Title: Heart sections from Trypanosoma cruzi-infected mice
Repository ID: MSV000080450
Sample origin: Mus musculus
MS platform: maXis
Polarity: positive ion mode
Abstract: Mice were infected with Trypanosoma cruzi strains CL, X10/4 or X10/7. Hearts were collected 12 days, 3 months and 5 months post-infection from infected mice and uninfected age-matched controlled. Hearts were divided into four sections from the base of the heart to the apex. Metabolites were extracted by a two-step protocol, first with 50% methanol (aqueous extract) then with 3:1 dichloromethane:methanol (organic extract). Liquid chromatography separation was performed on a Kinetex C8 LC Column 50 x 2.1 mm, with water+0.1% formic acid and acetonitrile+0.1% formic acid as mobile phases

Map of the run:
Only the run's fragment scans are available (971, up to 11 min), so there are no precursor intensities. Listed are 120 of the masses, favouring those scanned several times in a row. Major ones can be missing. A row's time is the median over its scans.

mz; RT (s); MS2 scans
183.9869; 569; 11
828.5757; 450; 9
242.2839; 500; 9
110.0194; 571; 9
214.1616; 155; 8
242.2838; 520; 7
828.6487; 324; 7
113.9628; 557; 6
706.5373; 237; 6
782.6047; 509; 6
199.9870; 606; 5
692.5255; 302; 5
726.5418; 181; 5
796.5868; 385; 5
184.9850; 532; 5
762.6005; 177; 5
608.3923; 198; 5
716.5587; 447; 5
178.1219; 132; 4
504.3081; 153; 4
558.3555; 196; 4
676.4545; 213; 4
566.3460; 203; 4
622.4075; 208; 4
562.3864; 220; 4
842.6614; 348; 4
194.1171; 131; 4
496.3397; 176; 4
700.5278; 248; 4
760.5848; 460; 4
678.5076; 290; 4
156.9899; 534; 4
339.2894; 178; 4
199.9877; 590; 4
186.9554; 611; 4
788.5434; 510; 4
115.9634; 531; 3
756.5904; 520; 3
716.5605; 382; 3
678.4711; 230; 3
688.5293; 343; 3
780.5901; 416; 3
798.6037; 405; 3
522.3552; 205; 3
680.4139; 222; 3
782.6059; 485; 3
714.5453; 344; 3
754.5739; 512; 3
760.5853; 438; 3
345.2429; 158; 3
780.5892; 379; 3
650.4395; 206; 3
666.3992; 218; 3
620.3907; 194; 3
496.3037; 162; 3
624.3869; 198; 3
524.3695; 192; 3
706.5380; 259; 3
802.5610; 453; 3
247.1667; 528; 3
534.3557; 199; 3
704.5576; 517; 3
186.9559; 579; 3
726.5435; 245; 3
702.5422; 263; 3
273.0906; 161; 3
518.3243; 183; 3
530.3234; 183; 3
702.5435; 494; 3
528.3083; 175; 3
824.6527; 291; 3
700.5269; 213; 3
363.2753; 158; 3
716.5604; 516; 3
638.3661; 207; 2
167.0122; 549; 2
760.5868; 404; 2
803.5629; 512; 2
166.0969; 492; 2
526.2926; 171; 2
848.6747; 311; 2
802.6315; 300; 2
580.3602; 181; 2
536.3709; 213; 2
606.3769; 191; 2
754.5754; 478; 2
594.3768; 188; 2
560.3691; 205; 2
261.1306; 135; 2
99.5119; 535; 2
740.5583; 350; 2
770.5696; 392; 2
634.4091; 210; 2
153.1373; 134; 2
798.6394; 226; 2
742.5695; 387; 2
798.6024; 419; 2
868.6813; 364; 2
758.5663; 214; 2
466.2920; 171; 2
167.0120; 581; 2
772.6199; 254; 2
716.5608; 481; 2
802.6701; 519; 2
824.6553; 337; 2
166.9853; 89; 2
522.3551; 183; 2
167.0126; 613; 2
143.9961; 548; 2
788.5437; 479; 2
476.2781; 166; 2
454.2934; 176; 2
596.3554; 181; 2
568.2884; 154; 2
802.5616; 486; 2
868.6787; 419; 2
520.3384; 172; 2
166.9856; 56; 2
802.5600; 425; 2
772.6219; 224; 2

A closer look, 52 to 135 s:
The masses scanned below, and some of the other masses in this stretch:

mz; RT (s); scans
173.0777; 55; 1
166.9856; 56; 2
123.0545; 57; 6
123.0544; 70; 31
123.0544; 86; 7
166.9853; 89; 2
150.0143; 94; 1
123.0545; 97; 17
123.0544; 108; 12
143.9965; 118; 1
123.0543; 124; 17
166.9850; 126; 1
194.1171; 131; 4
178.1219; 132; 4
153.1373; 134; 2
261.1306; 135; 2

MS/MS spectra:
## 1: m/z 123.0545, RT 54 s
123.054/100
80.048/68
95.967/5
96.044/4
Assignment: Likely formula C6H6N2O ([M+H]+, ion C6H7N2O+). Confidence 0.93.
Structure candidates for C6H6N2O [M+H]+, most likely first:
  Nicotinamide, NC(=O)c1cccnc1, p=0.48
  Isonicotinamide, NC(=O)c1ccncc1, p=0.16
  CC1=NNC(=O)C12C=C2 (in silico), p=0.04
  none of these, p=0.32
Peaks:
  m/z 80.048 C5H6N+ (HNCO lost)
  m/z 96.044 C5H6NO+ (HCN lost)
  m/z 123.054 C6H7N2O+ (precursor)

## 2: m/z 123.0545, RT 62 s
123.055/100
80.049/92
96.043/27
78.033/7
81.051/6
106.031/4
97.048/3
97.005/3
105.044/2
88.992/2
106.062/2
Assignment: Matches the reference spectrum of Nicotinamide. Formula C6H6N2O, ion [M+H]+, structure NC(=O)c1cccnc1. The spectrum does not separate it from Isonicotinamide (NC(=O)c1ccncc1). (Organoheterocyclic compounds / Pyridines and derivatives).
Peaks:
  m/z 78.033 C5H4N+ (CH3NO lost)
  m/z 80.049 C5H6N+ (HNCO lost)
  m/z 96.043 C5H6NO+ (HCN lost)
  m/z 123.055 C6H7N2O+ (precursor)

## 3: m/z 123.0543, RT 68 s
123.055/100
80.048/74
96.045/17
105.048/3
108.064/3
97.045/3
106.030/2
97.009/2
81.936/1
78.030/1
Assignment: Nicotinamide, C6H6N2O, [M+H]+, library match (level 2). SMILES NC(=O)c1cccnc1 Could also be Isonicotinamide (NC(=O)c1ccncc1). (Organoheterocyclic compounds > Pyridines and derivatives).
Peaks:
  m/z 80.048 C5H6N+ (HNCO lost)
  m/z 96.045 C5H6NO+ (HCN lost)
  m/z 123.055 C6H7N2O+ (precursor)

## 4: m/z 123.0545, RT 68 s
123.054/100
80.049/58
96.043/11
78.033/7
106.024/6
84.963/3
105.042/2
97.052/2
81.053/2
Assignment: Best structure, with high confidence: Nicotinamide, NC(=O)c1cccnc1 (C6H6N2O, [M+H]+). Confidence 0.90. Likely class: Pyridines and derivatives.
Structure candidates for C6H6N2O [M+H]+, most likely first:
  Nicotinamide, NC(=O)c1cccnc1, p=0.90
  none of these, p=0.10
Peaks:
  m/z 78.033 C5H4N+ (CH3NO lost)
  m/z 80.049 C5H6N+ (HNCO lost)
  m/z 96.043 C5H6NO+ (HCN lost)
  m/z 123.054 C6H7N2O+ (precursor)

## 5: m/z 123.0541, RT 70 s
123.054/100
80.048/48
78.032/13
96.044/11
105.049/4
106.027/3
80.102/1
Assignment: Best structure, with high confidence: Nicotinamide, NC(=O)c1cccnc1 (C6H6N2O, [M+H]+). Confidence 0.90. Likely class: Pyridines and derivatives.
Structure candidates for C6H6N2O [M+H]+, most likely first:
  Nicotinamide, NC(=O)c1cccnc1, p=0.90
  none of these, p=0.10
Peaks:
  m/z 78.032 C5H4N+ (CH3NO lost)
  m/z 80.048 C5H6N+ (HNCO lost)
  m/z 96.044 C5H6NO+ (HCN lost)
  m/z 106.027 C6H4NO+ (NH3 lost)
  m/z 123.054 C6H7N2O+ (precursor)

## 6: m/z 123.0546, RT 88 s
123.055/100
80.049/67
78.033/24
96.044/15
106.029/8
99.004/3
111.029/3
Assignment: Best structure, with high confidence: Nicotinamide, NC(=O)c1cccnc1 (C6H6N2O, [M+H]+). Confidence 0.90. Likely class: Pyridines and derivatives.
Structure candidates for C6H6N2O [M+H]+, most likely first:
  Nicotinamide, NC(=O)c1cccnc1, p=0.90
  none of these, p=0.10
Peaks:
  m/z 78.033 C5H4N+ (CH3NO lost)
  m/z 80.049 C5H6N+ (HNCO lost)
  m/z 96.044 C5H6NO+ (HCN lost)
  m/z 106.029 C6H4NO+ (NH3 lost)
  m/z 123.055 C6H7N2O+ (precursor)

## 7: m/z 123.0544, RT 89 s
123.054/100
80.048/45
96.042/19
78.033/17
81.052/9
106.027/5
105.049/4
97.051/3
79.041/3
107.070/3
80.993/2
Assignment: Best structure, with high confidence: Nicotinamide, NC(=O)c1cccnc1 (C6H6N2O, [M+H]+). Confidence 0.91. Likely class: Pyridines and derivatives.
Structure candidates for C6H6N2O [M+H]+, most likely first:
  Nicotinamide, NC(=O)c1cccnc1, p=0.91
  none of these, p=0.09
Peaks:
  m/z 78.033 C5H4N+ (CH3NO lost)
  m/z 80.048 C5H6N+ (HNCO lost)
  m/z 106.027 C6H4NO+ (NH3 lost)
  m/z 123.054 C6H7N2O+ (precursor)

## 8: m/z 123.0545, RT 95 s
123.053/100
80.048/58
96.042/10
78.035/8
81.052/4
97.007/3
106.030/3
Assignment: Best structure, with high confidence: Nicotinamide, NC(=O)c1cccnc1 (C6H6N2O, [M+H]+). Confidence 0.90. Likely class: Pyridines and derivatives.
Structure candidates for C6H6N2O [M+H]+, most likely first:
  Nicotinamide, NC(=O)c1cccnc1, p=0.90
  none of these, p=0.10
Peaks:
  m/z 78.035 C5H4N+ (CH3NO lost)
  m/z 80.048 C5H6N+ (HNCO lost)
  m/z 123.053 C6H7N2O+ (precursor)

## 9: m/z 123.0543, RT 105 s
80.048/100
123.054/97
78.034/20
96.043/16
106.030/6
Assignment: Best structure, with high confidence: Nicotinamide, NC(=O)c1cccnc1 (C6H6N2O, [M+H]+). Confidence 0.90. Likely class: Pyridines and derivatives.
Structure candidates for C6H6N2O [M+H]+, most likely first:
  Nicotinamide, NC(=O)c1cccnc1, p=0.90
  none of these, p=0.10
Peaks:
  m/z 78.034 C5H4N+ (CH3NO lost)
  m/z 80.048 C5H6N+ (HNCO lost)
  m/z 96.043 C5H6NO+ (HCN lost)
  m/z 123.054 C6H7N2O+ (precursor)

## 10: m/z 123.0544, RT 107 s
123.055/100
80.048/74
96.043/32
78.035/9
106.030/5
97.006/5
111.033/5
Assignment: Best structure, with high confidence: Nicotinamide, NC(=O)c1cccnc1 (C6H6N2O, [M+H]+). Confidence 0.90. Likely class: Pyridines and derivatives.
Structure candidates for C6H6N2O [M+H]+, most likely first:
  Nicotinamide, NC(=O)c1cccnc1, p=0.90
  none of these, p=0.10
Peaks:
  m/z 80.048 C5H6N+ (HNCO lost)
  m/z 96.043 C5H6NO+ (HCN lost)
  m/z 123.055 C6H7N2O+ (precursor)

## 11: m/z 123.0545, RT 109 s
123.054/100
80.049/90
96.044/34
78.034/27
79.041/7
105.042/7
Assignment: Best structure, with high confidence: Nicotinamide, NC(=O)c1cccnc1 (C6H6N2O, [M+H]+). Confidence 0.90. Likely class: Pyridines and derivatives.
Structure candidates for C6H6N2O [M+H]+, most likely first:
  Nicotinamide, NC(=O)c1cccnc1, p=0.90
  none of these, p=0.10
Peaks:
  m/z 78.034 C5H4N+ (CH3NO lost)
  m/z 80.049 C5H6N+ (HNCO lost)
  m/z 96.044 C5H6NO+ (HCN lost)
  m/z 123.054 C6H7N2O+ (precursor)

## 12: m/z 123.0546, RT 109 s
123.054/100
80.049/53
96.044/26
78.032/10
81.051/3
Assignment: Best structure, with high confidence: Nicotinamide, NC(=O)c1cccnc1 (C6H6N2O, [M+H]+). Confidence 0.90. Likely class: Pyridines and derivatives.
Structure candidates for C6H6N2O [M+H]+, most likely first:
  Nicotinamide, NC(=O)c1cccnc1, p=0.90
  none of these, p=0.10
Peaks:
  m/z 78.032 C5H4N+ (CH3NO lost)
  m/z 80.049 C5H6N+ (HNCO lost)
  m/z 96.044 C5H6NO+ (HCN lost)
  m/z 123.054 C6H7N2O+ (precursor)

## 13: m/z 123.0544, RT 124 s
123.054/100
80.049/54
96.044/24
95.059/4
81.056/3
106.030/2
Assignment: [M+H]+ of C6H6N2O, probably Nicotinamide, NC(=O)c1cccnc1. Confidence 0.88. Likely class: Pyridines and derivatives.
Structure candidates for C6H6N2O [M+H]+, most likely first:
  Nicotinamide, NC(=O)c1cccnc1, p=0.88
  none of these, p=0.12
Peaks:
  m/z 80.049 C5H6N+ (HNCO lost)
  m/z 95.059 C5H7N2+ (CO lost)
  m/z 96.044 C5H6NO+ (HCN lost)
  m/z 123.054 C6H7N2O+ (precursor)

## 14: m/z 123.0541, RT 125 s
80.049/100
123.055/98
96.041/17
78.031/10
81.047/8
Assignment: [M+H]+ of C6H6N2O, probably Nicotinamide, NC(=O)c1cccnc1. A better scan would help confirm this. Confidence 0.71.
Structure candidates for C6H6N2O [M+H]+, most likely first:
  Nicotinamide, NC(=O)c1cccnc1, p=0.71
  none of these, p=0.29
Peaks:
  m/z 80.049 C5H6N+ (HNCO lost)
  m/z 123.055 C6H7N2O+ (precursor)

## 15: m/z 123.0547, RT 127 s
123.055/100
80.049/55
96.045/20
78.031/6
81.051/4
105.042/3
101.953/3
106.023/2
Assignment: [M+H]+ of C6H6N2O; best candidate, uncertain: Nicotinamide, NC(=O)c1cccnc1. A better scan would help confirm this. Confidence 0.65.
Structure candidates for C6H6N2O [M+H]+, most likely first:
  Nicotinamide, NC(=O)c1cccnc1, p=0.65
  none of these, p=0.35
Peaks:
  m/z 80.049 C5H6N+ (HNCO lost)
  m/z 123.055 C6H7N2O+ (precursor)

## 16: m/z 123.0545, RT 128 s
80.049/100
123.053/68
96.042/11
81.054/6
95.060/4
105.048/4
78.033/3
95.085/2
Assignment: [M+H]+ of C6H6N2O, probably Nicotinamide, NC(=O)c1cccnc1. Confidence 0.89. Likely class: Pyridines and derivatives.
Structure candidates for C6H6N2O [M+H]+, most likely first:
  Nicotinamide, NC(=O)c1cccnc1, p=0.89
  none of these, p=0.11
Peaks:
  m/z 80.049 C5H6N+ (HNCO lost)
  m/z 95.060 C5H7N2+ (CO lost)
  m/z 123.053 C6H7N2O+ (precursor)

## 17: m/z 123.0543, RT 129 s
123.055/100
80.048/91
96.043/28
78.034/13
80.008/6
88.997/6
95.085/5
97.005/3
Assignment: [M+H]+ of C6H6N2O, probably Nicotinamide, NC(=O)c1cccnc1. Confidence 0.88. Likely class: Pyridines and derivatives.
Structure candidates for C6H6N2O [M+H]+, most likely first:
  Nicotinamide, NC(=O)c1cccnc1, p=0.88
  none of these, p=0.12
Peaks:
  m/z 78.034 C5H4N+ (CH3NO lost)
  m/z 80.048 C5H6N+ (HNCO lost)
  m/z 96.043 C5H6NO+ (HCN lost)
  m/z 123.055 C6H7N2O+ (precursor)

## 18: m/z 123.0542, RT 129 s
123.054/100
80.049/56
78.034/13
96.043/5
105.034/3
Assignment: [M+H]+ of C6H6N2O, probably Nicotinamide, NC(=O)c1cccnc1. Confidence 0.89. Likely class: Pyridines and derivatives.
Structure candidates for C6H6N2O [M+H]+, most likely first:
  Nicotinamide, NC(=O)c1cccnc1, p=0.89
  none of these, p=0.11
Peaks:
  m/z 78.034 C5H4N+ (CH3NO lost)
  m/z 80.049 C5H6N+ (HNCO lost)
  m/z 96.043 C5H6NO+ (HCN lost)
  m/z 123.054 C6H7N2O+ (precursor)

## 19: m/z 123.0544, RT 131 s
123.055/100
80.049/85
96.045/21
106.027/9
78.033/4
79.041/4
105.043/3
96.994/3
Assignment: [M+H]+ of C6H6N2O, probably Nicotinamide, NC(=O)c1cccnc1. Confidence 0.90. Likely class: Pyridines and derivatives.
Structure candidates for C6H6N2O [M+H]+, most likely first:
  Nicotinamide, NC(=O)c1cccnc1, p=0.90
  none of these, p=0.10
Peaks:
  m/z 78.033 C5H4N+ (CH3NO lost)
  m/z 80.049 C5H6N+ (HNCO lost)
  m/z 96.045 C5H6NO+ (HCN lost)
  m/z 123.055 C6H7N2O+ (precursor)

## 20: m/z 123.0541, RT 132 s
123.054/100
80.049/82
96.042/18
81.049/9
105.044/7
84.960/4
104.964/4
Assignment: [M+H]+ of C6H6N2O, probably Nicotinamide, NC(=O)c1cccnc1. Confidence 0.88. Likely class: Pyridines and derivatives.
Structure candidates for C6H6N2O [M+H]+, most likely first:
  Nicotinamide, NC(=O)c1cccnc1, p=0.88
  none of these, p=0.12
Peaks:
  m/z 80.049 C5H6N+ (HNCO lost)
  m/z 96.042 C5H6NO+ (HCN lost)
  m/z 105.044 C6H5N2+ (H2O lost)
  m/z 123.054 C6H7N2O+ (precursor)

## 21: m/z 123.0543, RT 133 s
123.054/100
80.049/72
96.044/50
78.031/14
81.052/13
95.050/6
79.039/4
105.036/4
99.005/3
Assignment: [M+H]+ of C6H6N2O, probably Nicotinamide, NC(=O)c1cccnc1. A better scan would help confirm this. Confidence 0.76.
Structure candidates for C6H6N2O [M+H]+, most likely first:
  Nicotinamide, NC(=O)c1cccnc1, p=0.76
  none of these, p=0.24
Peaks:
  m/z 80.049 C5H6N+ (HNCO lost)
  m/z 96.044 C5H6NO+ (HCN lost)
  m/z 123.054 C6H7N2O+ (precursor)

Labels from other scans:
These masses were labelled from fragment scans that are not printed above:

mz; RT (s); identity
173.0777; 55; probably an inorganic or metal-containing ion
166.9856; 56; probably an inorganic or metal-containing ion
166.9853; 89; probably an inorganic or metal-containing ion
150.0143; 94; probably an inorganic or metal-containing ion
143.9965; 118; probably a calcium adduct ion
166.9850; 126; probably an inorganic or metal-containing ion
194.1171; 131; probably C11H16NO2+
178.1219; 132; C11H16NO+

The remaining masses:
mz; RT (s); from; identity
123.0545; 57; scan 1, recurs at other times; probably C6H6N2O [M+H]+ (perhaps background, or a peak's tail)
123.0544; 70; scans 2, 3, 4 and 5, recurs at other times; putatively Nicotinamide or an isomer, C6H6N2O [M+H]+ (perhaps background, or a peak's tail)
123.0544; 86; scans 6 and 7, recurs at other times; Nicotinamide, C6H6N2O [M+H]+ (perhaps background, or a peak's tail)
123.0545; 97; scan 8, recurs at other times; Nicotinamide, C6H6N2O [M+H]+ (perhaps background, or a peak's tail)
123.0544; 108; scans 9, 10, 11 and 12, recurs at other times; Nicotinamide, C6H6N2O [M+H]+ (perhaps background, or a peak's tail)
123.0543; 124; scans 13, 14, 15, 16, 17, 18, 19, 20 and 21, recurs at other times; likely Nicotinamide, C6H6N2O [M+H]+ (perhaps background, or a peak's tail)
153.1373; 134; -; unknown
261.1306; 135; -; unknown